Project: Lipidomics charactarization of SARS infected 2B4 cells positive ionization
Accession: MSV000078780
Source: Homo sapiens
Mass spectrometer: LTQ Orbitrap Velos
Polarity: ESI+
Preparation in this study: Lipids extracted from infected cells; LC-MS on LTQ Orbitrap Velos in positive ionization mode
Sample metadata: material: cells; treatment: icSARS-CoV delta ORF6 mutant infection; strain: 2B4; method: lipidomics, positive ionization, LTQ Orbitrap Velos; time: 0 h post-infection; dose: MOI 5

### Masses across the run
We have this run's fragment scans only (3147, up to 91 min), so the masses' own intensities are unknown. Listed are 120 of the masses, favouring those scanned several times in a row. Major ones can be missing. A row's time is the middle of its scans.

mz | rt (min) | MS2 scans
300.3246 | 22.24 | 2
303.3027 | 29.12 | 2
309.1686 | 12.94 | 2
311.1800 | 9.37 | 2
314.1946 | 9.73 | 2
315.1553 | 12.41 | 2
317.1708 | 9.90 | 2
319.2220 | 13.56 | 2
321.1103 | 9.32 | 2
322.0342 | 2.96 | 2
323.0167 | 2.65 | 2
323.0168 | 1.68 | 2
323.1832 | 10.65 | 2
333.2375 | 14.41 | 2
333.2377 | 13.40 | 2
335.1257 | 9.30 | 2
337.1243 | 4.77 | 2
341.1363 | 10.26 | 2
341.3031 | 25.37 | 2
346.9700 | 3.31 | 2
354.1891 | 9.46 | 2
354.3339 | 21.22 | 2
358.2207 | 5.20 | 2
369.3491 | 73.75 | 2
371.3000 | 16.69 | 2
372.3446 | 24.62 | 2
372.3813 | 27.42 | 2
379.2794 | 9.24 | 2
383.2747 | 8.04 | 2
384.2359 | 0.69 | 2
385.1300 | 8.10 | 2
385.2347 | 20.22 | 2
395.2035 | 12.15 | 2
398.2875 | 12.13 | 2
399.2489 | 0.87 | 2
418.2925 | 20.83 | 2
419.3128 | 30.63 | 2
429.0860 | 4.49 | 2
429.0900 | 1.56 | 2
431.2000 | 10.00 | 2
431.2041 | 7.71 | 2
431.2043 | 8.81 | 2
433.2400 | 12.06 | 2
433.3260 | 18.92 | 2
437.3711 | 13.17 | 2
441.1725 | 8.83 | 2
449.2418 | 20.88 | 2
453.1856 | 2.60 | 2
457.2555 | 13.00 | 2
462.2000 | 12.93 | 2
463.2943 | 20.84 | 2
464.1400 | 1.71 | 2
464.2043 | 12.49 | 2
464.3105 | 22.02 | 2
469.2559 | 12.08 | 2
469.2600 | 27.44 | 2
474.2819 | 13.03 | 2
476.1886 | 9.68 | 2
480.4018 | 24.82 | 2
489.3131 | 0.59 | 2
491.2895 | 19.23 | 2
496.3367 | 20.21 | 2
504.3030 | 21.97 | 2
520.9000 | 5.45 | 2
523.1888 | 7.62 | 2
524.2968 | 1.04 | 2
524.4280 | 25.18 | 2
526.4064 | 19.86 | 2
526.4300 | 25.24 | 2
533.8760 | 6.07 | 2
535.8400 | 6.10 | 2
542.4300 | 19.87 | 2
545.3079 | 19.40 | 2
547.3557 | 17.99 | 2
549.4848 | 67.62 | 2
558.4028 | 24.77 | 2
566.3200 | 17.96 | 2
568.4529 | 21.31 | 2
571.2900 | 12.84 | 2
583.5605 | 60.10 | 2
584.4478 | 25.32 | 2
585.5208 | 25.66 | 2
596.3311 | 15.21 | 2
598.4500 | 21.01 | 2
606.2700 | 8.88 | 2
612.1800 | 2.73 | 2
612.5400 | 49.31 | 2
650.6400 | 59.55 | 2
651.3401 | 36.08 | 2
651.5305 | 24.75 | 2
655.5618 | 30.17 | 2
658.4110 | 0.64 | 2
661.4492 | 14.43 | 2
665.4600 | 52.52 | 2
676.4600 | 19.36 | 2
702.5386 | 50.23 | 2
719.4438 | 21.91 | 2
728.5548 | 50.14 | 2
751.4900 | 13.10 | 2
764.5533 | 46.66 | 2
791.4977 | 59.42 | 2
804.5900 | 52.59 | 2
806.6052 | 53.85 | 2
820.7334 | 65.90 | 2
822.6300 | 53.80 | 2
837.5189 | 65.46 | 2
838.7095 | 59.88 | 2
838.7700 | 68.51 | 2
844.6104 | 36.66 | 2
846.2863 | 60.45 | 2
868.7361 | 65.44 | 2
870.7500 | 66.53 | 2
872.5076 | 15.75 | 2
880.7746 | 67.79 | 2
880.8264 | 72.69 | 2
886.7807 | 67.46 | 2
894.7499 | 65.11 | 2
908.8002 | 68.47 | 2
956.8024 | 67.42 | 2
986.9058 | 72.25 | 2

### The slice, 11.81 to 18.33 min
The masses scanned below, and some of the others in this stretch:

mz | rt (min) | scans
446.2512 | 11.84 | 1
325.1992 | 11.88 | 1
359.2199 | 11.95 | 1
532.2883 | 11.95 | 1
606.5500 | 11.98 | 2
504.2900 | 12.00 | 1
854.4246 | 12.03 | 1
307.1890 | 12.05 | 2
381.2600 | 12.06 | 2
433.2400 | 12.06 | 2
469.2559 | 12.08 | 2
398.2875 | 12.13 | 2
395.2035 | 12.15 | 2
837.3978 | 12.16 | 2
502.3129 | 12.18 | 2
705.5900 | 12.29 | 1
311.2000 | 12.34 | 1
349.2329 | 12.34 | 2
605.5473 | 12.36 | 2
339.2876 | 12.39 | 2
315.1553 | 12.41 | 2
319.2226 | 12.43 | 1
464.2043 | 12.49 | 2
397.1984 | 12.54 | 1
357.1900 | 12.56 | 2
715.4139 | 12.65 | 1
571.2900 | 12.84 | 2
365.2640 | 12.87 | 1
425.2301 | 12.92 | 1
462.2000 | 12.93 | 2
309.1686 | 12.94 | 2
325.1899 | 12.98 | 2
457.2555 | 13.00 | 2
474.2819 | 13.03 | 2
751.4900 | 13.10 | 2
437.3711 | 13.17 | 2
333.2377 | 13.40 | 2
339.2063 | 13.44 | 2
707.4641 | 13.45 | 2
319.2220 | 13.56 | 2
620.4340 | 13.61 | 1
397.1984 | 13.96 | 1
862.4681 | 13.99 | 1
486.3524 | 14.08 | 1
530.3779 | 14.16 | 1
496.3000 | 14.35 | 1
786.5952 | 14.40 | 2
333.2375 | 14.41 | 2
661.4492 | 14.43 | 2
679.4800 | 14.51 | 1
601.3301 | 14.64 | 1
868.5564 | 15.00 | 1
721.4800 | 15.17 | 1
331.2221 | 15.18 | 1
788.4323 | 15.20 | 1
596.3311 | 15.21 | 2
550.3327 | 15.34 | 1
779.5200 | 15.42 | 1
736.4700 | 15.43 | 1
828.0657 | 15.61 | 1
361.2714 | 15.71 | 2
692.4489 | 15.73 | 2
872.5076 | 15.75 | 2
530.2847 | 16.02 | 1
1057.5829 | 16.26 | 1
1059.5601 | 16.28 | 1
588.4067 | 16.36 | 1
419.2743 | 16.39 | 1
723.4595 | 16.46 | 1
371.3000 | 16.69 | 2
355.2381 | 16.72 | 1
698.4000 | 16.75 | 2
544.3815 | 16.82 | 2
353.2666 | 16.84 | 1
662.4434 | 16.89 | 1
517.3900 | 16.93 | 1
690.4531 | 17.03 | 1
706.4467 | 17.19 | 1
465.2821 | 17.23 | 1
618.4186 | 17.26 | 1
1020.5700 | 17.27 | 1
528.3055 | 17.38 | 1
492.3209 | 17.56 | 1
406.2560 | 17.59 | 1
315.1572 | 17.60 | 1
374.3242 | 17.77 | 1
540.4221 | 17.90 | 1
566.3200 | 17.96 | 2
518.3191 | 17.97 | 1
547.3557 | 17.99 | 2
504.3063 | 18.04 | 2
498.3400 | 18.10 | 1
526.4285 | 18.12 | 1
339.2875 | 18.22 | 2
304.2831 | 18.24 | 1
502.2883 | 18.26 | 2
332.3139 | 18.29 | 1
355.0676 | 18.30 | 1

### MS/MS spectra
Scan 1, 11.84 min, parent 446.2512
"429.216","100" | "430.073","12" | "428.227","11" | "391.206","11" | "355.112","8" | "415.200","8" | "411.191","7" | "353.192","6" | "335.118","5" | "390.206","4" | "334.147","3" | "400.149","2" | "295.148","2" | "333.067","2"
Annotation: Best ion formula, uncertain: C25H36NO6+. A better scan would help confirm this.

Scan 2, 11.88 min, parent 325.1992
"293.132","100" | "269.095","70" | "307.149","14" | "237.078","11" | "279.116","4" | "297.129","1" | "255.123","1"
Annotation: Best ion formula, uncertain: C18H29O5+. A better scan would help confirm this. Some main peaks are unassigned, so the spectrum may be mixed.

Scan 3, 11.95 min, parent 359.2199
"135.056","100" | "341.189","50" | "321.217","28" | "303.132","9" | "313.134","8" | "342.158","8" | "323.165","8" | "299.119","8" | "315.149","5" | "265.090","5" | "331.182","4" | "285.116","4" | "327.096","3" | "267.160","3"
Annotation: Best ion formula, uncertain: C22H31O4+. A better scan would help confirm this. Some main peaks are unassigned, so the spectrum may be mixed.

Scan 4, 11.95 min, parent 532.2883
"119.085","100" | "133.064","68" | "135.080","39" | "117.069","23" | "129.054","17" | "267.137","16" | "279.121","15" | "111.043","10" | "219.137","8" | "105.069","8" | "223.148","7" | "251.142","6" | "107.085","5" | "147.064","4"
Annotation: Candidate ion formulas, none certain: C29H42NO8+ 0.75. Under C29H42NO8+: assigned product ions: 279.121 C15H19O5+, 267.137 C18H19O2+, 251.142 C18H19O+, 223.148 C17H19+, 219.137 C14H19O2+, 135.080 C9H11O+, 133.064 C9H9O+, 129.054 C6H9O3+, 119.085 C9H11+, 117.069 C9H9+, 111.043 C6H7O2+, 107.085 C8H11+, 105.069 C8H9+.

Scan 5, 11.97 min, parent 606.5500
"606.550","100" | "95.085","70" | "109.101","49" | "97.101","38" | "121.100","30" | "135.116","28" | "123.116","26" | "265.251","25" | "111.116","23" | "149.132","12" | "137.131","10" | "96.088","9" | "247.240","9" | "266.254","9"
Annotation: Small ions: 149.132 C11H17+, 137.131 C10H17+, 135.116 C10H15+, 123.116 C9H15+, 121.100 C9H13+, 111.116 C8H15+, 109.101 C8H13+, 97.101 C7H13+, 95.085 C7H11+.

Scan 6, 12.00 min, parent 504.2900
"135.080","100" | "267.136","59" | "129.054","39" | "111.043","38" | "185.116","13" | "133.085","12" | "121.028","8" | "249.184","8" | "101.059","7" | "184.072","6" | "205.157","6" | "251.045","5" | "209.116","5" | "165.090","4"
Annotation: Small ions: 135.080 C9H11O+, 133.085 C6H13O3+, 129.054 C6H9O3+, 111.043 C6H7O2+, 101.059 C5H9O2+. Candidate ion formulas, none certain: C21H47NO10P+ 0.10.

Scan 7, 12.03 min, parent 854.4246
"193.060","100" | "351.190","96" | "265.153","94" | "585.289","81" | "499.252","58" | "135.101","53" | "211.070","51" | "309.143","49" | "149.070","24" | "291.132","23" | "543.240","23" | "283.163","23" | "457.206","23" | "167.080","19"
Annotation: Small ions: 135.101 C6H15O3+.

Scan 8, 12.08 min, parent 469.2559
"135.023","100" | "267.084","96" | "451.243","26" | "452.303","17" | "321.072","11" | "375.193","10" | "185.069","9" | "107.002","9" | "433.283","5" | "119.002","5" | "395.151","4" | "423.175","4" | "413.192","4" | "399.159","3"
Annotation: Best ion formula, uncertain: C28H37O6+.
Peak formulas, by exact mass: 267.084 = C13H15O6+ | 375.193 = C25H27O3+

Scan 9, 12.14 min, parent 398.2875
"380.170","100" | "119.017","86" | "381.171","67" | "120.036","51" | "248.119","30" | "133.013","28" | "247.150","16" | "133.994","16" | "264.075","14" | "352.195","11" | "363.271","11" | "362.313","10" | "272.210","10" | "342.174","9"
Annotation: Best ion formula, uncertain: C22H40NO5+. A better scan would help confirm this. Some main peaks are unassigned, so the spectrum may be mixed.

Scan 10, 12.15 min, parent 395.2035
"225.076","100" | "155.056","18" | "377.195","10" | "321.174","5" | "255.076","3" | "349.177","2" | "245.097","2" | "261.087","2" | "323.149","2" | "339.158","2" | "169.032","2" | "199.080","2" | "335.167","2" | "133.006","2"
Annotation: Neutral losses: H2O to 377.195. Candidate ion formulas, none certain: C20H28N4NaO3+ 0.09.

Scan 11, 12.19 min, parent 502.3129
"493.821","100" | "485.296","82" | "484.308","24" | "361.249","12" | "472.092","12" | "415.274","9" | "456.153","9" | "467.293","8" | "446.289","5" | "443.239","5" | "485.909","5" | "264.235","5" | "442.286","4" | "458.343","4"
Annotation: Best ion formula, uncertain: C29H44NO6+. A better scan would help confirm this. Some main peaks are unassigned, so the spectrum may be mixed.

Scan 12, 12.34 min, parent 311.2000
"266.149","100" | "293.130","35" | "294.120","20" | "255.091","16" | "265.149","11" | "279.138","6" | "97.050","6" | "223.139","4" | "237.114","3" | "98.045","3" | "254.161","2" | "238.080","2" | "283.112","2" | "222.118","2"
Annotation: Best ion formula, uncertain: C21H27O2+. A better scan would help confirm this. Some main peaks are unassigned, so the spectrum may be mixed.

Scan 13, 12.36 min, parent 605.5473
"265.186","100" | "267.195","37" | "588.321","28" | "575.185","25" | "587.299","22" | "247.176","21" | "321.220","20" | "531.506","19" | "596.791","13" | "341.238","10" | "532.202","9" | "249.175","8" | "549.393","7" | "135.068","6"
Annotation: Composition C39H73O4+; not identified further. A better scan would help confirm this.

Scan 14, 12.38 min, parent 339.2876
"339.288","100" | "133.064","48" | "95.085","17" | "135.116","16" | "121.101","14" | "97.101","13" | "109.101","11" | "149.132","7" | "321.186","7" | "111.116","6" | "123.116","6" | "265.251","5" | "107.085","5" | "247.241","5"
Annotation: Likely formula C21H40O4 ([M+H-H2O]+, ion C21H39O3+).
Peak formulas, by exact mass: 95.085 = C7H11+ | 97.101 = C7H13+ | 107.085 = C8H11+ | 109.101 = C8H13+ | 111.116 = C8H15+ | 121.101 = C9H13+ | 123.116 = C9H15+ | 133.064 = C9H9O+ | 135.116 = C10H15+ | 149.132 = C11H17+ | 247.241 = C18H31+ (loss of C3H8O3) | 265.251 = C18H33O+ (loss of C3H6O2) | 339.288 = C21H39O3+ precursor

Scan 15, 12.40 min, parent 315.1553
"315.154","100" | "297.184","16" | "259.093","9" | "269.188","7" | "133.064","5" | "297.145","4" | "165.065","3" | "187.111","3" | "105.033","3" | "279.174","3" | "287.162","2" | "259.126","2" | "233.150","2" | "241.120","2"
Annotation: Best ion formula, uncertain: C17H24NaO4+. This ion alone may not settle the call.

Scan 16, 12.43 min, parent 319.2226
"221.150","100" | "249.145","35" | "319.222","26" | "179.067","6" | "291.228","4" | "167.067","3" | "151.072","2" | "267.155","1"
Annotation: Likely formula C18H32O3 ([M+Na]+, ion C18H32NaO3+). A better scan would help confirm this.
Peak formulas, by exact mass: 179.067 = C8H12NaO3+ | 221.150 = C12H22NaO2+ (loss of C6H10O) | 249.145 = C13H22NaO3+ (loss of C5H10) | 319.222 = C18H32NaO3+ precursor

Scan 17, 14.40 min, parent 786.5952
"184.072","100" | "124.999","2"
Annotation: Composition C44H85NO8P+; not identified further.
Peak formulas, by exact mass: 184.072 = C5H15NO4P+

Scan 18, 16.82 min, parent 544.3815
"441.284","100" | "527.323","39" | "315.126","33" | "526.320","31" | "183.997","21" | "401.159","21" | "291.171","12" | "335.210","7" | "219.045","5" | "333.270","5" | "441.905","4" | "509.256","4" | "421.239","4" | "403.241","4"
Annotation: Best ion formula, uncertain: C29H54NO8+. A better scan would help confirm this. Some main peaks are unassigned, so the spectrum may be mixed.

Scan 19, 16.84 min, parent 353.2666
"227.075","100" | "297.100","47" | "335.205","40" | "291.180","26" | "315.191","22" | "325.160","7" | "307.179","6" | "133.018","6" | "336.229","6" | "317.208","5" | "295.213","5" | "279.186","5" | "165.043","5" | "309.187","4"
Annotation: Best ion formula, uncertain: C21H37O4+. This ion alone may not settle the call. Some main peaks are unassigned, so the spectrum may be mixed.

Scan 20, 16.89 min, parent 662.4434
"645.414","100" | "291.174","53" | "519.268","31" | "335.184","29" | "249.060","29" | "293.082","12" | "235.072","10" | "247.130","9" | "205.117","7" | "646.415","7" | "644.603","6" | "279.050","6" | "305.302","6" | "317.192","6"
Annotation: Composition C34H64NO11+; not identified further. A better scan would help confirm this.

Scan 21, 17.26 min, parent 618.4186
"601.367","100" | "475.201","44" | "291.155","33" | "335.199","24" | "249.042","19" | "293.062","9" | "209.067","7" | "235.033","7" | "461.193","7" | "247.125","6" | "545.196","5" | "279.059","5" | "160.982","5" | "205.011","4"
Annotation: Composition C32H60NO10+; not identified further. A better scan would help confirm this. Some main peaks are unassigned, so the spectrum may be mixed.

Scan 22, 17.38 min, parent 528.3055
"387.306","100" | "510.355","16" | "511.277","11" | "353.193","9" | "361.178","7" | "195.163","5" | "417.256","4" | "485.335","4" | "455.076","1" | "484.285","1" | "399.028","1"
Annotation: Composition C27H47NO7P+; not identified further. A better scan would help confirm this.

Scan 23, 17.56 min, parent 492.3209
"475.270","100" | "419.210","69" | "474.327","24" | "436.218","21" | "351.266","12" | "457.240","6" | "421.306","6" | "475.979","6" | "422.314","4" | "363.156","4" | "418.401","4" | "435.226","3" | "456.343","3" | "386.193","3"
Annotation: Best ion formula, uncertain: C28H47NO4P+. A better scan would help confirm this. Some main peaks are unassigned, so the spectrum may be mixed.

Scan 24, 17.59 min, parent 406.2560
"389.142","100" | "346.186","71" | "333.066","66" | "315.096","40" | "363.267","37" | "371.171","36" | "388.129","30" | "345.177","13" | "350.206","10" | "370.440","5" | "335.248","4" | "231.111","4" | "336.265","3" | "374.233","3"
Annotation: Best ion formula, uncertain: C23H36NO5+. A better scan would help confirm this. Some main peaks are unassigned, so the spectrum may be mixed.

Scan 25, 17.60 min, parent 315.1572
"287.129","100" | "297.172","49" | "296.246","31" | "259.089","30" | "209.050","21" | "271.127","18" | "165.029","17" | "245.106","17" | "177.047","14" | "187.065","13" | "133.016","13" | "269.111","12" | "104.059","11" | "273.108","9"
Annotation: Best ion formula, uncertain: C19H23O4+. A better scan would help confirm this.

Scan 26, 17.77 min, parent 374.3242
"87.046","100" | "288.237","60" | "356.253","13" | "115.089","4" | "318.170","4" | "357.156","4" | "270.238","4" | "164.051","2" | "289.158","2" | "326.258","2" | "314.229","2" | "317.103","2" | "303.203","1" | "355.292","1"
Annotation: Best ion formula, uncertain: C21H44NO4+. A better scan would help confirm this. Some main peaks are unassigned, so the spectrum may be mixed.

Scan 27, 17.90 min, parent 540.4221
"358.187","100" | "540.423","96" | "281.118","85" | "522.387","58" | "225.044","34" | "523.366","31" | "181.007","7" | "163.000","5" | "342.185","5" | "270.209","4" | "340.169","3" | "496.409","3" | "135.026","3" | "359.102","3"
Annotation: Best ion formula, uncertain: C31H58NO6+. A better scan would help confirm this.

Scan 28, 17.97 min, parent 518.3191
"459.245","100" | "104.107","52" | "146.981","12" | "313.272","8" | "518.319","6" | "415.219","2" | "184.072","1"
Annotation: Probably LPC 16:0, C24H50NO7P, as [M+Na]+.
Peak formulas, by exact mass: 104.107 = C5H14NO+ | 146.981 = C2H5NaO4P+ | 313.272 = C19H37O3+ | 459.245 = C21H41NaO7P+ (loss of C3H9N) | 518.319 = C24H50NNaO7P+ precursor

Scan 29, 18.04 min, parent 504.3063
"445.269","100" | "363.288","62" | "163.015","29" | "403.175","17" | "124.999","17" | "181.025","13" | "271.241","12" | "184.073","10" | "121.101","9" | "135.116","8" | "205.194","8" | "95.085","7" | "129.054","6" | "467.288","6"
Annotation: Composition C25H47NO7P+; not identified further.
Peak formulas, by exact mass: 95.085 = C7H11+ | 121.101 = C9H13+ | 124.999 = C2H6O4P+ | 129.054 = C6H9O3+ | 135.116 = C10H15+ | 163.015 = C5H8O4P+ | 181.025 = C5H10O5P+ | 184.073 = C5H15NO4P+ | 205.194 = C15H25+ | 271.241 = C20H31+ | 363.288 = C23H39O3+ | 445.269 = C23H42O6P+ (loss of C2H5NO)

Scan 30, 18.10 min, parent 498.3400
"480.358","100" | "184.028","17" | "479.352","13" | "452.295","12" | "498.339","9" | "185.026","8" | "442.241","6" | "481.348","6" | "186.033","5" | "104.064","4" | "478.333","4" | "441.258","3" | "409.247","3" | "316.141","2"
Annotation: Best ion formula, uncertain: C27H48NO7+. A better scan would help confirm this. Some main peaks are unassigned, so the spectrum may be mixed.

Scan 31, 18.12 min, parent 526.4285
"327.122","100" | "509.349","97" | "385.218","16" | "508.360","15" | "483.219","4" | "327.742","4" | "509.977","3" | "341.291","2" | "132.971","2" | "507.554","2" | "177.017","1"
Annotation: Composition C27H60NO8+; not identified further. A better scan would help confirm this. Some main peaks are unassigned, so the spectrum may be mixed.

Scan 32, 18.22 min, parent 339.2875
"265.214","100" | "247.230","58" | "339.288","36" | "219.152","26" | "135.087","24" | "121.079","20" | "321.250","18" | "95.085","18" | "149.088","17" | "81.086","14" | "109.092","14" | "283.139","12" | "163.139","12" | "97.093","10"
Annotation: Best ion formula, uncertain: C21H39O3+. Some main peaks are unassigned, so the spectrum may be mixed.

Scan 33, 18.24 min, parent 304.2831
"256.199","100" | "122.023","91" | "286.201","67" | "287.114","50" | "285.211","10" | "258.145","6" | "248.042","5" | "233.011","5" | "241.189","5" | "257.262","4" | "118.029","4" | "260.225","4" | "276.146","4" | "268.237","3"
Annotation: Best ion formula, uncertain: C17H38NO3+. A better scan would help confirm this.

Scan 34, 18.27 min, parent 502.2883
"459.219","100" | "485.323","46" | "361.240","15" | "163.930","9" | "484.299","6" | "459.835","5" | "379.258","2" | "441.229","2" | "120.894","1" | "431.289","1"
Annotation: Composition C23H46NNaO7P+; not identified further. A better scan would help confirm this. Some main peaks are unassigned, so the spectrum may be mixed.

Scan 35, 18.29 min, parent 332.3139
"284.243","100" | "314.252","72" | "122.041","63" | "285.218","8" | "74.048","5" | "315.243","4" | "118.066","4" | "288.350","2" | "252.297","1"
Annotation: Composition C19H42NO3+; not identified further. A better scan would help confirm this.

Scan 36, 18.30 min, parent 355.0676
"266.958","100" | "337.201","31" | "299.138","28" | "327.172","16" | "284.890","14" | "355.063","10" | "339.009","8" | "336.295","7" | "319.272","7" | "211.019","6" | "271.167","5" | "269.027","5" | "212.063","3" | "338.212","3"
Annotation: Reads as siloxane background ion. A better scan would help confirm this.

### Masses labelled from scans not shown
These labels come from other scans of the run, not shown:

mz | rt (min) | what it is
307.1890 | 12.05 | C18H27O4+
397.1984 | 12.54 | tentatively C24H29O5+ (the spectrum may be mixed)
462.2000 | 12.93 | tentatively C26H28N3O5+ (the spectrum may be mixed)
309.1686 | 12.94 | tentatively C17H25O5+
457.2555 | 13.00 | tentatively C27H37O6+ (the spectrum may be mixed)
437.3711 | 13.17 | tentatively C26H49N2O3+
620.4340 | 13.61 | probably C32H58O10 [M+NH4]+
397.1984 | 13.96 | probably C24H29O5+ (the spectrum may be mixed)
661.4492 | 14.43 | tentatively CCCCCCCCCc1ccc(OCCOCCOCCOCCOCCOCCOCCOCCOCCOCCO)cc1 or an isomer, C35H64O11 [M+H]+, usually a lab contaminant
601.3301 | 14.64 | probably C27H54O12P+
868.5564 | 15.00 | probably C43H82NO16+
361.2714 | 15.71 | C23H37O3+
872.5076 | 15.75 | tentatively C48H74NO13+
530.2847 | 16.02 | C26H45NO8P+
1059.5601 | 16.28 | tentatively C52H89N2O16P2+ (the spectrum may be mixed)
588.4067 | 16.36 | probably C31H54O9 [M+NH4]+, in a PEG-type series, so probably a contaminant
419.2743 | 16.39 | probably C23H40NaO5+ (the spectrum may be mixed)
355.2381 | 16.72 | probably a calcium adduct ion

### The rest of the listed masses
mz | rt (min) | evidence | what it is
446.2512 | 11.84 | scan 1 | tentatively C25H36NO6+
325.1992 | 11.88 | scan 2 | tentatively C18H29O5+ (the spectrum may be mixed)
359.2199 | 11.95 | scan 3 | tentatively C22H31O4+ (the spectrum may be mixed)
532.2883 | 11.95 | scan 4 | unknown
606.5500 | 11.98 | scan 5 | unknown
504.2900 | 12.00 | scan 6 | unknown
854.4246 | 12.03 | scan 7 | unknown
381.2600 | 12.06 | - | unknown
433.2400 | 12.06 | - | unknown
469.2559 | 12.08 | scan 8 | tentatively C28H37O6+
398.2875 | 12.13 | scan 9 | tentatively C22H40NO5+ (the spectrum may be mixed)
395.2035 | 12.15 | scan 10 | unknown
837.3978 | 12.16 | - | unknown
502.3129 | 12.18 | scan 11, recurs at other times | tentatively C29H44NO6+ (the spectrum may be mixed) (perhaps background, or a peak's tail)
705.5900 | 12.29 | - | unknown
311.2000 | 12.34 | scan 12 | tentatively C21H27O2+ (the spectrum may be mixed)
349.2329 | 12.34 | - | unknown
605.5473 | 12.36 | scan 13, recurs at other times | probably C39H73O4+ (perhaps background, or a peak's tail)
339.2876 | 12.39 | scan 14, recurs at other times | probably C21H40O4 [M+H-H2O]+ (perhaps background, or a peak's tail)
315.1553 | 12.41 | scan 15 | tentatively C17H24NaO4+
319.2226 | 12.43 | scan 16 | probably C18H32O3 [M+Na]+
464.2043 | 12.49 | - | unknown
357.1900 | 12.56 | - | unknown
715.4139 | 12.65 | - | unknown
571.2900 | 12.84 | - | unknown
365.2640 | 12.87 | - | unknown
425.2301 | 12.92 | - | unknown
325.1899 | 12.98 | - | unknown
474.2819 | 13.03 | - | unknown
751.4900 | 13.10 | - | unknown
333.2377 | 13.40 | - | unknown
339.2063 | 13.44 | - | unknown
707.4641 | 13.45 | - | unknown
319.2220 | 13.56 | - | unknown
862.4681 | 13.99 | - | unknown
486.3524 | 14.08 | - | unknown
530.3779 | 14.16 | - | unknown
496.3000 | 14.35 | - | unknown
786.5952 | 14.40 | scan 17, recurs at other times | C44H85NO8P+ (perhaps background, or a peak's tail)
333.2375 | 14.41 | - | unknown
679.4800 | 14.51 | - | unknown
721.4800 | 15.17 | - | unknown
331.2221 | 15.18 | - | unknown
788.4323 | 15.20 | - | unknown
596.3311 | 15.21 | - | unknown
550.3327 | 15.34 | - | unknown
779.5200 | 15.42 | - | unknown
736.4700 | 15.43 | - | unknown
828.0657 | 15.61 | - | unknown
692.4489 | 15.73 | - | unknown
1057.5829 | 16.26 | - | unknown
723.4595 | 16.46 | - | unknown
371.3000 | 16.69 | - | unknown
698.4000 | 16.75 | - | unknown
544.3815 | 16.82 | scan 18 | tentatively C29H54NO8+ (the spectrum may be mixed), in a PEG-type series, so probably a contaminant
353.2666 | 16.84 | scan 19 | tentatively C21H37O4+ (the spectrum may be mixed)
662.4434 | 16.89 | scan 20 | probably C34H64NO11+
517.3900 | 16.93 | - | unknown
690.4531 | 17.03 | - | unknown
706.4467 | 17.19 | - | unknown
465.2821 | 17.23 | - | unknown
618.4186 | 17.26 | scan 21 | probably C32H60NO10+ (the spectrum may be mixed)
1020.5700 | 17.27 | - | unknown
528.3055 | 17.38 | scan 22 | probably C27H47NO7P+
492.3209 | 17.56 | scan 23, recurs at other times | tentatively C28H47NO4P+ (the spectrum may be mixed) (perhaps background, or a peak's tail)
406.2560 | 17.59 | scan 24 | tentatively C23H36NO5+ (the spectrum may be mixed)
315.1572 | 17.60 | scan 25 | tentatively C19H23O4+
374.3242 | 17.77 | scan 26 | tentatively C21H44NO4+ (the spectrum may be mixed)
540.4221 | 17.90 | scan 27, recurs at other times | tentatively C31H58NO6+ (perhaps background, or a peak's tail)
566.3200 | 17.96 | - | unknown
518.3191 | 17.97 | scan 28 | likely LPC 16:0, C24H50NO7P [M+Na]+
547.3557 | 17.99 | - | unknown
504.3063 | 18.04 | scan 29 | C25H47NO7P+
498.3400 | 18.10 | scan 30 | tentatively C27H48NO7+ (the spectrum may be mixed)
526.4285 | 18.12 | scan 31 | probably C27H60NO8+ (the spectrum may be mixed)
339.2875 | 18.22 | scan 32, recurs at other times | tentatively C21H39O3+ (the spectrum may be mixed) (perhaps background, or a peak's tail)
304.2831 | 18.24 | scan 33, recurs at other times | tentatively C17H38NO3+ (perhaps background, or a peak's tail)
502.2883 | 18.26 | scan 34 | probably C23H46NNaO7P+ (the spectrum may be mixed)
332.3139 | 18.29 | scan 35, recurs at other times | probably C19H42NO3+ (perhaps background, or a peak's tail)
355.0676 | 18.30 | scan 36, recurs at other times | probably a siloxane background ion (perhaps background, or a peak's tail)